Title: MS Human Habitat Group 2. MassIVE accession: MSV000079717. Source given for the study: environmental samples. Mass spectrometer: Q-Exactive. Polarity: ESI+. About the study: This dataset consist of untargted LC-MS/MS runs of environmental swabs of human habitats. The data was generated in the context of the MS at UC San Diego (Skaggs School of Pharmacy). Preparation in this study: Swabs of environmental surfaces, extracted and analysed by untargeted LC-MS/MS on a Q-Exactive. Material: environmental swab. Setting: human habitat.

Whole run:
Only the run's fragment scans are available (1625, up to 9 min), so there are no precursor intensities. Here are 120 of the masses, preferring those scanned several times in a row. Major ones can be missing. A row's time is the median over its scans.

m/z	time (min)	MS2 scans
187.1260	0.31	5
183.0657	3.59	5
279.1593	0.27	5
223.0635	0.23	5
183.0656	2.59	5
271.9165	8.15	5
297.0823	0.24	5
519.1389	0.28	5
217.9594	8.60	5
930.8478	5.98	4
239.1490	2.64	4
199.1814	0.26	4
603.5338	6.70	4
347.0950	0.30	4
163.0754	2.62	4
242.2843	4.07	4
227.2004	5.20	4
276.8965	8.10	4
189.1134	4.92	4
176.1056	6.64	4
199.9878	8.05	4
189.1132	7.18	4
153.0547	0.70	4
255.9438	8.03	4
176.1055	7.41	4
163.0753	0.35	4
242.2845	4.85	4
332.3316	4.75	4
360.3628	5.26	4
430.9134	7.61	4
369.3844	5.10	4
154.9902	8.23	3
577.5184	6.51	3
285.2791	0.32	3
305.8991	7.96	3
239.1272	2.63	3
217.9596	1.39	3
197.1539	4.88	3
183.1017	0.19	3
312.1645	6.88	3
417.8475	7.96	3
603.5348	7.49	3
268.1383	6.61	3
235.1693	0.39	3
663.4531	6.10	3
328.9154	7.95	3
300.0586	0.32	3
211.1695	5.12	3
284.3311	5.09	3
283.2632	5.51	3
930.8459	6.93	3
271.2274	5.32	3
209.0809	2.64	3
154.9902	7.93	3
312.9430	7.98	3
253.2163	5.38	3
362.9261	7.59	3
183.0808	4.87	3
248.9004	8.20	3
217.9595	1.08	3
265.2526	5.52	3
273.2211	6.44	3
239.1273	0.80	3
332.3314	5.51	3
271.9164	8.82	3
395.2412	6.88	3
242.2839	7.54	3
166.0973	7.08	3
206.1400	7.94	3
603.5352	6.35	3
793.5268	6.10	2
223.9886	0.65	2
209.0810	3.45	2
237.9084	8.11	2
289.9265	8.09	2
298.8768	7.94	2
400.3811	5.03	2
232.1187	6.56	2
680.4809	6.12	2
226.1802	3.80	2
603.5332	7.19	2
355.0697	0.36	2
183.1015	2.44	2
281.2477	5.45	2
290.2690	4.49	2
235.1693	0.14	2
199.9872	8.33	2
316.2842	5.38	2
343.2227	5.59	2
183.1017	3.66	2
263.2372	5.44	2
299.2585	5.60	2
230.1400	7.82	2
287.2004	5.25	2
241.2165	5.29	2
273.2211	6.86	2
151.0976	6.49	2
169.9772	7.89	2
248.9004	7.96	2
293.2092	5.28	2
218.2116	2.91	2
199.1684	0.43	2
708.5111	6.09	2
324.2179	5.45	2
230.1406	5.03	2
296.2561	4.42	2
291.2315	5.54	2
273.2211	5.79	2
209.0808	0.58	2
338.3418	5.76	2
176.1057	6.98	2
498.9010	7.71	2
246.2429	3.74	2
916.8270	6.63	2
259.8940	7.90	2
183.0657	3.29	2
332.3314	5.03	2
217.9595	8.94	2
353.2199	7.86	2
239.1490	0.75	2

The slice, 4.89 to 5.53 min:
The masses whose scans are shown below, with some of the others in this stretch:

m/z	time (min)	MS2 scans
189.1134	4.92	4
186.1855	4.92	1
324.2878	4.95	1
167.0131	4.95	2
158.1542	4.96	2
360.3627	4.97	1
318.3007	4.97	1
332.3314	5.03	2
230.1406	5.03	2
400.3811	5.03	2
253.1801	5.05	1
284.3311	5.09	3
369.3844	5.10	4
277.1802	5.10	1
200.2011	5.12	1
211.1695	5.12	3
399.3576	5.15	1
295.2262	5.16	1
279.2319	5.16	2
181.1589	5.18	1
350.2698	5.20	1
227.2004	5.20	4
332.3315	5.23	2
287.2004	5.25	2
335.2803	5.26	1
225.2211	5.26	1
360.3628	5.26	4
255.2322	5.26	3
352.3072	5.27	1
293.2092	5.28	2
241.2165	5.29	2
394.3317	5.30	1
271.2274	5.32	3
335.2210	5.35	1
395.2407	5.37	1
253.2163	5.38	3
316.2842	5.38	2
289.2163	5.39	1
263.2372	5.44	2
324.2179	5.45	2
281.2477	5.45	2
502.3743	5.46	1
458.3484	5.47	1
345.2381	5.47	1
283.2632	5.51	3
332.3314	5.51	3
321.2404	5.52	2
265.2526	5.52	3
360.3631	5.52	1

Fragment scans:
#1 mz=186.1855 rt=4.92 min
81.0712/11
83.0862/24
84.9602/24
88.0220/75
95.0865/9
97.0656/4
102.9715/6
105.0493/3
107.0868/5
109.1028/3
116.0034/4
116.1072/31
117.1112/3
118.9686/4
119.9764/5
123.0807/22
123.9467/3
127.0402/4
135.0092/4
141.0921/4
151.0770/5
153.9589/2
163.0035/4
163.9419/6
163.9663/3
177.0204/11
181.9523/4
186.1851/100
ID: Best ion formula, uncertain: C11H24NO+.

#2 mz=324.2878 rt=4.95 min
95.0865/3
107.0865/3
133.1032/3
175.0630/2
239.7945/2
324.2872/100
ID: Composition C18H39NNaO2+; not identified further. Another ion of the same compound would help confirm this.

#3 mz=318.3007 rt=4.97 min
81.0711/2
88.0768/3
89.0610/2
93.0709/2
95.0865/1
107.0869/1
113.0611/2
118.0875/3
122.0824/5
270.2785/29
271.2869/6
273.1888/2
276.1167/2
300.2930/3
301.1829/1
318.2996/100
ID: Best ion formula, uncertain: C18H40NO3+.
Peak formulas, by exact mass: 88.0768 C4H10NO+ | 93.0709 C7H9+ | 95.0865 C7H11+ | 118.0875 C5H12NO2+ | 122.0824 C4H12NO3+ | 270.2785 C17H36NO+ loss of CH4O2 | 318.2996 precursor

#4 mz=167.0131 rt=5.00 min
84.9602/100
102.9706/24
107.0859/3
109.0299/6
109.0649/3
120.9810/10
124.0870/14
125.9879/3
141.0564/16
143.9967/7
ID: Reads as inorganic or metal-containing ion.

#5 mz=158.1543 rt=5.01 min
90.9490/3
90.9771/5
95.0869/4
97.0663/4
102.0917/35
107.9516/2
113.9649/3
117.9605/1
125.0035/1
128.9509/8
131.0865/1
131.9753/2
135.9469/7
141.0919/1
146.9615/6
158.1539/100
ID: Ion C9H20NO+, likely [M+H]+ of C9H19NO; structure open.
Peak formulas, by exact mass: 102.0917 C5H12NO+ loss of C4H8 | 158.1539 precursor

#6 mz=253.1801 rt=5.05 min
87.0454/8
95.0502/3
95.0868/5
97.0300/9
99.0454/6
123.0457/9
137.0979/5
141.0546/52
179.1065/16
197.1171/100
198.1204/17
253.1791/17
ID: Ion C15H25O3+, likely [M+H]+ of C15H24O3; structure open.
Peak formulas, by exact mass: 141.0546 C7H9O3+ | 179.1065 C11H15O2+ loss of C4H10O | 197.1171 C11H17O3+ loss of C4H8 | 253.1791 precursor

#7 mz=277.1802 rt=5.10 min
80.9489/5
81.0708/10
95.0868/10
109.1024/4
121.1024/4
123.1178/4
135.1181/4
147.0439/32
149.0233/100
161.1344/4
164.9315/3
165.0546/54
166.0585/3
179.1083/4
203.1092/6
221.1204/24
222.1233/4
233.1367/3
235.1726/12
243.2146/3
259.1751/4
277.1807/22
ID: Ion C17H25O3+, likely [M+H]+ of C17H24O3; structure open.
Chance of each structure for C17H24O3 [M+H]+: 0.48 3,5-Di-tert-butyl-4-hydroxycinnamic acid, (E)-, CC(C)(C)c1cc(C=CC(=O)O)cc(C(C)(C)C)c1O | 0.03 butyl 3-(4-butoxyphenyl)prop-2-enoate, CCCCOC(=O)C=Cc1ccc(OCCCC)cc1 | 0.49 other
Peak formulas, by exact mass: 81.0708 C6H9+ | 109.1024 C8H13+ | 121.1024 C9H13+ | 135.1181 C10H15+ | 147.0439 C9H7O2+ | 149.0233 C8H5O3+ | 165.0546 C9H9O3+ | 277.1807 precursor

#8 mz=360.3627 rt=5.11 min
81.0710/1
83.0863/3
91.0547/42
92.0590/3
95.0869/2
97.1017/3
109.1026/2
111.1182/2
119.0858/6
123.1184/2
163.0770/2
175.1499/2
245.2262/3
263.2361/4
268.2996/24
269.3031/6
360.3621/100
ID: Cetalkonium, CCCCCCCCCCCCCCCC[N+](C)(C)Cc1ccccc1 or a close isomer (C25H46N, [M]+). Class: Benzene and substituted derivatives.
Chance of each structure for C25H46N [M]+: 0.46 Cetalkonium, CCCCCCCCCCCCCCCC[N+](C)(C)Cc1ccccc1 | 0.54 other
Peak formulas, by exact mass: 83.0863 C6H11+ | 91.0547 C7H7+ | 97.1017 C7H13+ | 119.0858 C9H11+ | 245.2262 C18H29+ | 268.2996 C18H38N+ loss of C7H8 | 360.3621 precursor

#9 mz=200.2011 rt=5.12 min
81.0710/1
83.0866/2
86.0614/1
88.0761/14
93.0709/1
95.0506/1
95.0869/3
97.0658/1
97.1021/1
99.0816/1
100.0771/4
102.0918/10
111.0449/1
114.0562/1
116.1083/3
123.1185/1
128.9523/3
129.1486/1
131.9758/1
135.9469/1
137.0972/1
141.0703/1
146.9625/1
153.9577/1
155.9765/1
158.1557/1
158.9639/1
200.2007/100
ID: Ion C12H26NO+, likely [M+H]+ of C12H25NO; structure open.
Peak formulas, by exact mass: 81.0710 C6H9+ | 83.0866 C6H11+ | 88.0761 C4H10NO+ | 93.0709 C7H9+ | 97.0658 C6H9O+ | 97.1021 C7H13+ | 99.0816 C6H11O+ | 102.0918 C5H12NO+ loss of C7H14 | 116.1083 C6H14NO+ loss of C6H12 | 200.2007 precursor

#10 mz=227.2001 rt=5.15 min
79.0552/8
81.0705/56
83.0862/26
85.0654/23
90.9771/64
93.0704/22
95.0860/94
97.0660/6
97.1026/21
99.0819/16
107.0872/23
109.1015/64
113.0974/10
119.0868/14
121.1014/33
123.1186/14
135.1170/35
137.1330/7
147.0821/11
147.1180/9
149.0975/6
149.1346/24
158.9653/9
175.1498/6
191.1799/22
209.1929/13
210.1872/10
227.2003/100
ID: Ion C14H27O2+, likely [M+H]+ of C14H26O2; structure open.
Peak formulas, by exact mass: 79.0552 C6H7+ | 81.0705 C6H9+ | 83.0862 C6H11+ | 85.0654 C5H9O+ | 93.0704 C7H9+ | 95.0860 C7H11+ | 97.0660 C6H9O+ | 109.1015 C8H13+ | 113.0974 C7H13O+ | 119.0868 C9H11+ | 121.1014 C9H13+ | 137.1330 C10H17+ loss of C4H10O2 | 147.1180 C11H15+ | 191.1799 C14H23+ loss of 2 H2O | 227.2003 precursor

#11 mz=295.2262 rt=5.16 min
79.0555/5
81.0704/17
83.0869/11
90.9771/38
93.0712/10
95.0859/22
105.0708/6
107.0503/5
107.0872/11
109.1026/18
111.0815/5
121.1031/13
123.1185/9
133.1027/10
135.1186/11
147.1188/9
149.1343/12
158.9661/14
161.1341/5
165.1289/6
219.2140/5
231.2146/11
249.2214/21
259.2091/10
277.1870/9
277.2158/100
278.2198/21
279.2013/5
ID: Composition C18H31O3+; not identified further.
Peak formulas, by exact mass: 81.0704 C6H9+ | 93.0712 C7H9+ | 95.0859 C7H11+ | 105.0708 C8H9+ | 107.0503 C7H7O+ | 111.0815 C7H11O+ | 165.1289 C11H17O+ | 249.2214 C17H29O+ loss of CH2O2 | 277.2158 C18H29O2+ loss of H2O

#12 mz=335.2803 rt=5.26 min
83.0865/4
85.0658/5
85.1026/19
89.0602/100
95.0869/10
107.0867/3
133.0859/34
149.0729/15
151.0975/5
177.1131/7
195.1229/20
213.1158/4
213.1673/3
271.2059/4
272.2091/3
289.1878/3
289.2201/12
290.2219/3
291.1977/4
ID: Ion C18H39O5+, likely [M+H]+ of C18H38O5; structure open. Class: Organooxygen compounds.
Peak formulas, by exact mass: 85.0658 C5H9O+ | 151.0975 C6H15O4+ | 195.1229 C8H19O5+

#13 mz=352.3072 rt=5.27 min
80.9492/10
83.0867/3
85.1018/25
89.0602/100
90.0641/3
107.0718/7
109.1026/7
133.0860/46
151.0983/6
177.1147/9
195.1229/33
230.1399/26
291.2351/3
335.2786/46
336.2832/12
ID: Comes out with scan 12, and together they fit one molecule, C18H38O5, as [M+H]+ there and [M+NH4]+ here. That would make the ion C18H42NO5+.
Chance of each structure for C18H38O5 [M+NH4]+: 0.37 2-[2-[2-(2-decoxyethoxy)ethoxy]ethoxy]ethanol, CCCCCCCCCCOCCOCCOCCOCCO | 0.05 2-[2-[2-[2-(8-methylnonoxy)ethoxy]ethoxy]ethoxy]ethanol, CC(C)CCCCCCCOCCOCCOCCOCCO | 0.58 other
Peak formulas, by exact mass: 85.1018 C6H13+ | 195.1229 C8H19O5+ | 335.2786 C18H39O5+ loss of NH3

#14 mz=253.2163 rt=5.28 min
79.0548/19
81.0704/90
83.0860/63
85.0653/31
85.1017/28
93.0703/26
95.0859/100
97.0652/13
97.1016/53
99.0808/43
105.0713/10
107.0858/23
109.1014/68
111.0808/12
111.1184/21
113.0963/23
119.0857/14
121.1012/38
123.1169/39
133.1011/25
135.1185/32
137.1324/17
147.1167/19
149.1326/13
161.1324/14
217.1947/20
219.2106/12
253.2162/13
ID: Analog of FA 20:2; mass difference -56.0626, -C4H8. (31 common, 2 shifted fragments) Formula C16H28O2, [M+H]+. Reads as C4H8 fewer (shorter chain). The formula is firmer than the structure.
Peak formulas, by exact mass: 79.0548 C6H7+ | 81.0704 C6H9+ | 83.0860 C6H11+ | 85.0653 C5H9O+ | 85.1017 C6H13+ | 93.0703 C7H9+ | 95.0859 C7H11+ | 97.0652 C6H9O+ | 97.1016 C7H13+ | 99.0808 C6H11O+ | 107.0858 C8H11+ | 109.1014 C8H13+ | 111.0808 C7H11O+ | 119.0857 C9H11+ | 121.1012 C9H13+ | 123.1169 C9H15+ | 133.1011 C10H13+ | 137.1324 C10H17+ | 149.1326 C11H17+ | 217.1947 C16H25+ loss of 2 H2O | 253.2162 precursor

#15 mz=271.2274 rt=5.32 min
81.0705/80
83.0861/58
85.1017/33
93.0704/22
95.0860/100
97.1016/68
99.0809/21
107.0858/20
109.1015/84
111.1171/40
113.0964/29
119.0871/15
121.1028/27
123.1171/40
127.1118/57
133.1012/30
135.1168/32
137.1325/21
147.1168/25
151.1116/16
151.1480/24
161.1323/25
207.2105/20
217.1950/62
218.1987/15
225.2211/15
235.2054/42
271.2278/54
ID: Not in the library, but it fragments like 12-Hydroxy lauric acid (O=C(O)CCCCCCCCCCCO) offset by +54.0470 = +C4H6. 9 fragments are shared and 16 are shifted. Ion C16H31O3+, neutral C16H30O3. Treat the relationship as a lead only.
Peak formulas, by exact mass: 81.0705 C6H9+ | 83.0861 C6H11+ | 85.1017 C6H13+ | 93.0704 C7H9+ | 95.0860 C7H11+ | 97.1016 C7H13+ | 99.0809 C6H11O+ | 107.0858 C8H11+ | 109.1015 C8H13+ | 111.1171 C8H15+ | 113.0964 C7H13O+ | 123.1171 C9H15+ | 127.1118 C8H15O+ | 133.1012 C10H13+ | 135.1168 C10H15+ | 137.1325 C10H17+ | 147.1168 C11H15+ | 151.1480 C11H19+ | 217.1950 C16H25+ loss of 3 H2O | 235.2054 C16H27O+ loss of 2 H2O | 271.2278 precursor

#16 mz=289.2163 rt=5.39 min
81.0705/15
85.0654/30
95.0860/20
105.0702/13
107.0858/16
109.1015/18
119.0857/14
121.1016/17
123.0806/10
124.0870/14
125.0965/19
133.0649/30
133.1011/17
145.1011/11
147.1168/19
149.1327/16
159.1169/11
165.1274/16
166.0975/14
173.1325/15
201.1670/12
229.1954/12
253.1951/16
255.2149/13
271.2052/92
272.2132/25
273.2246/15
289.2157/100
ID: Composition C19H29O2+; not identified further.
Peak formulas, by exact mass: 81.0705 C6H9+ | 85.0654 C5H9O+ | 95.0860 C7H11+ | 105.0702 C8H9+ | 107.0858 C8H11+ | 109.1015 C8H13+ | 119.0857 C9H11+ | 121.1016 C9H13+ | 123.0806 C8H11O+ | 125.0965 C8H13O+ | 133.0649 C9H9O+ | 133.1011 C10H13+ | 145.1011 C11H13+ | 147.1168 C11H15+ | 149.1327 C11H17+ | 159.1169 C12H15+ | 165.1274 C11H17O+ | 173.1325 C13H17+ | 229.1954 C17H25+ loss of C2H4O2 | 253.1951 C19H25+ loss of 2 H2O | 271.2052 C19H27O+ loss of H2O | 272.2132 C19H28O+• | 289.2157 precursor

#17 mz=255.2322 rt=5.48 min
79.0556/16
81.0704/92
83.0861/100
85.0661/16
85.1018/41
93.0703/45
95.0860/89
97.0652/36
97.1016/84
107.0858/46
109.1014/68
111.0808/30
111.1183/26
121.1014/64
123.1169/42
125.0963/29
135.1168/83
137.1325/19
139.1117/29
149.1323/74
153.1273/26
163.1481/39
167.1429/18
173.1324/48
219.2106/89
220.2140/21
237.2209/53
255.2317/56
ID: Composition C16H31O2+; not identified further. Class: Fatty Acyls.
Peak formulas, by exact mass: 81.0704 C6H9+ | 83.0861 C6H11+ | 85.1018 C6H13+ | 93.0703 C7H9+ | 95.0860 C7H11+ | 97.0652 C6H9O+ | 97.1016 C7H13+ | 107.0858 C8H11+ | 109.1014 C8H13+ | 111.0808 C7H11O+ | 121.1014 C9H13+ | 123.1169 C9H15+ | 125.0963 C8H13O+ | 135.1168 C10H15+ | 137.1325 C10H17+ | 139.1117 C9H15O+ | 153.1273 C10H17O+ | 167.1429 C11H19O+ loss of C5H12O | 219.2106 C16H27+ loss of 2 H2O | 237.2209 C16H29O+ loss of H2O | 255.2317 precursor

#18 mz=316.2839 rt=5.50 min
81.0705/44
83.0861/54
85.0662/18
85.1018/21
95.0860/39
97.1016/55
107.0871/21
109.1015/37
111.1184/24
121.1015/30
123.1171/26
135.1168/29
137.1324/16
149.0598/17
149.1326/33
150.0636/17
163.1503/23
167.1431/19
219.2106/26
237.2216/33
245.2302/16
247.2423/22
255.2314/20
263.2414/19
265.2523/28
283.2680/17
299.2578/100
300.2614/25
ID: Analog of Heptadecanoyl Ethanolamide (CCCCCCCCCCCCCCCCC(=O)NCCO); mass difference +1.9793, +O -CH2. (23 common, 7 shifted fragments) So [M+H]+ of C18H37NO3. The formula is firmer than the structure.
Peak formulas, by exact mass: 81.0705 C6H9+ | 83.0861 C6H11+ | 85.1018 C6H13+ | 95.0860 C7H11+ | 97.1016 C7H13+ | 109.1015 C8H13+ | 121.1015 C9H13+ | 123.1171 C9H15+ | 135.1168 C10H15+ | 137.1324 C10H17+ | 149.1326 C11H17+ | 167.1431 C11H19O+ | 219.2106 C16H27+ | 237.2216 C16H29O+ | 255.2314 C16H31O2+ loss of C2H7NO | 299.2578 C18H35O3+ loss of NH3

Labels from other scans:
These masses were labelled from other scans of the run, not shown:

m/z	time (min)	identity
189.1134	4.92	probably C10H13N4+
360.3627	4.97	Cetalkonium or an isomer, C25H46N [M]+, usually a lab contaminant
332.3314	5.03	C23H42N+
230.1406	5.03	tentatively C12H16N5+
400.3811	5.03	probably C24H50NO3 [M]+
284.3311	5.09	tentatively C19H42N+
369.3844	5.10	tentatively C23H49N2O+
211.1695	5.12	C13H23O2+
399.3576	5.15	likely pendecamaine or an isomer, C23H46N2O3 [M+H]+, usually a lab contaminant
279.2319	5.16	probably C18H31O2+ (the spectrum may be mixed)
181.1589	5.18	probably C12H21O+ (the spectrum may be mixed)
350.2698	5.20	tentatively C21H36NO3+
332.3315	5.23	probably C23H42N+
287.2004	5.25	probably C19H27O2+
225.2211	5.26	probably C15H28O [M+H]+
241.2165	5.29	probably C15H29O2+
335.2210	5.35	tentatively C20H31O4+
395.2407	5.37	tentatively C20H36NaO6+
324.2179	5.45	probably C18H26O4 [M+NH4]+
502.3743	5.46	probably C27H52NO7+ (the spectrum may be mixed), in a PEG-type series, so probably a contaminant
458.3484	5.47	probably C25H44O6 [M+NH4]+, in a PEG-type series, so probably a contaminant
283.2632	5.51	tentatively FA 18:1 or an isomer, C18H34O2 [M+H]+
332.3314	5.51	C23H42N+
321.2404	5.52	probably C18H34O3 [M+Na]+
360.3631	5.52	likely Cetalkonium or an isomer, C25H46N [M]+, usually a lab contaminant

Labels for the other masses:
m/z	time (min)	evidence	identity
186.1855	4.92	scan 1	tentatively C11H24NO+
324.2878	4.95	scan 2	probably C18H39NNaO2+
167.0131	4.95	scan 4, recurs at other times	probably an inorganic or metal-containing ion (perhaps background, or a peak's tail)
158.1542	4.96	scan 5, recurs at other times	probably C9H19NO [M+H]+ (perhaps background, or a peak's tail)
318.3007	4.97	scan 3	tentatively C18H40NO3+
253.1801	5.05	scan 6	probably C15H24O3 [M+H]+
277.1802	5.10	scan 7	probably C17H24O3 [M+H]+
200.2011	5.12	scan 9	probably C12H25NO [M+H]+
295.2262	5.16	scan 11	C18H31O3+
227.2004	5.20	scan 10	probably C14H26O2 [M+H]+
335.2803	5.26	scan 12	probably C18H38O5 [M+H]+
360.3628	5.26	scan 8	Cetalkonium or an isomer, C25H46N [M]+, usually a lab contaminant
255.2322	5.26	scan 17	C16H31O2+
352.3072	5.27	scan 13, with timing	probably [M+NH4]+ of the molecule that gives 335.2803 (C18H38O5)
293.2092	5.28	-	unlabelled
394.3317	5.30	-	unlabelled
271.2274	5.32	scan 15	C16H31O3+
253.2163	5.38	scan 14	probably C16H28O2 [M+H]+
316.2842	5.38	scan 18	probably C18H37NO3 [M+H]+
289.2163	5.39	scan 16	C19H29O2+
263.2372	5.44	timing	probably [M+H-2H2O]+ of the molecule that gives 321.2404 (C18H34O3)
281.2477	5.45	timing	probably [M+H-H2O]+ of the molecule that gives 321.2404 (C18H34O3)
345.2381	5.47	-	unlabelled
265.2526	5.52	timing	probably [M+H-H2O]+ of the molecule that gives 283.2632 (tentatively FA 18:1 or an isomer)

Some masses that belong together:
- At 5.26 min, 2 masses probably come from one molecule, C18H38O5: 335.2803 [M+H]+ and 352.3072 [M+NH4]+.
- At 5.51 min, 2 masses probably come from one molecule, tentatively FA 18:1 or an isomer (C18H34O2): 283.2632 [M+H]+ and 265.2526 [M+H-H2O]+.
- At 5.52 min, 3 masses probably come from one molecule, C18H34O3: 321.2404 [M+Na]+, 281.2477 [M+H-H2O]+ and 263.2372 [M+H-2H2O]+.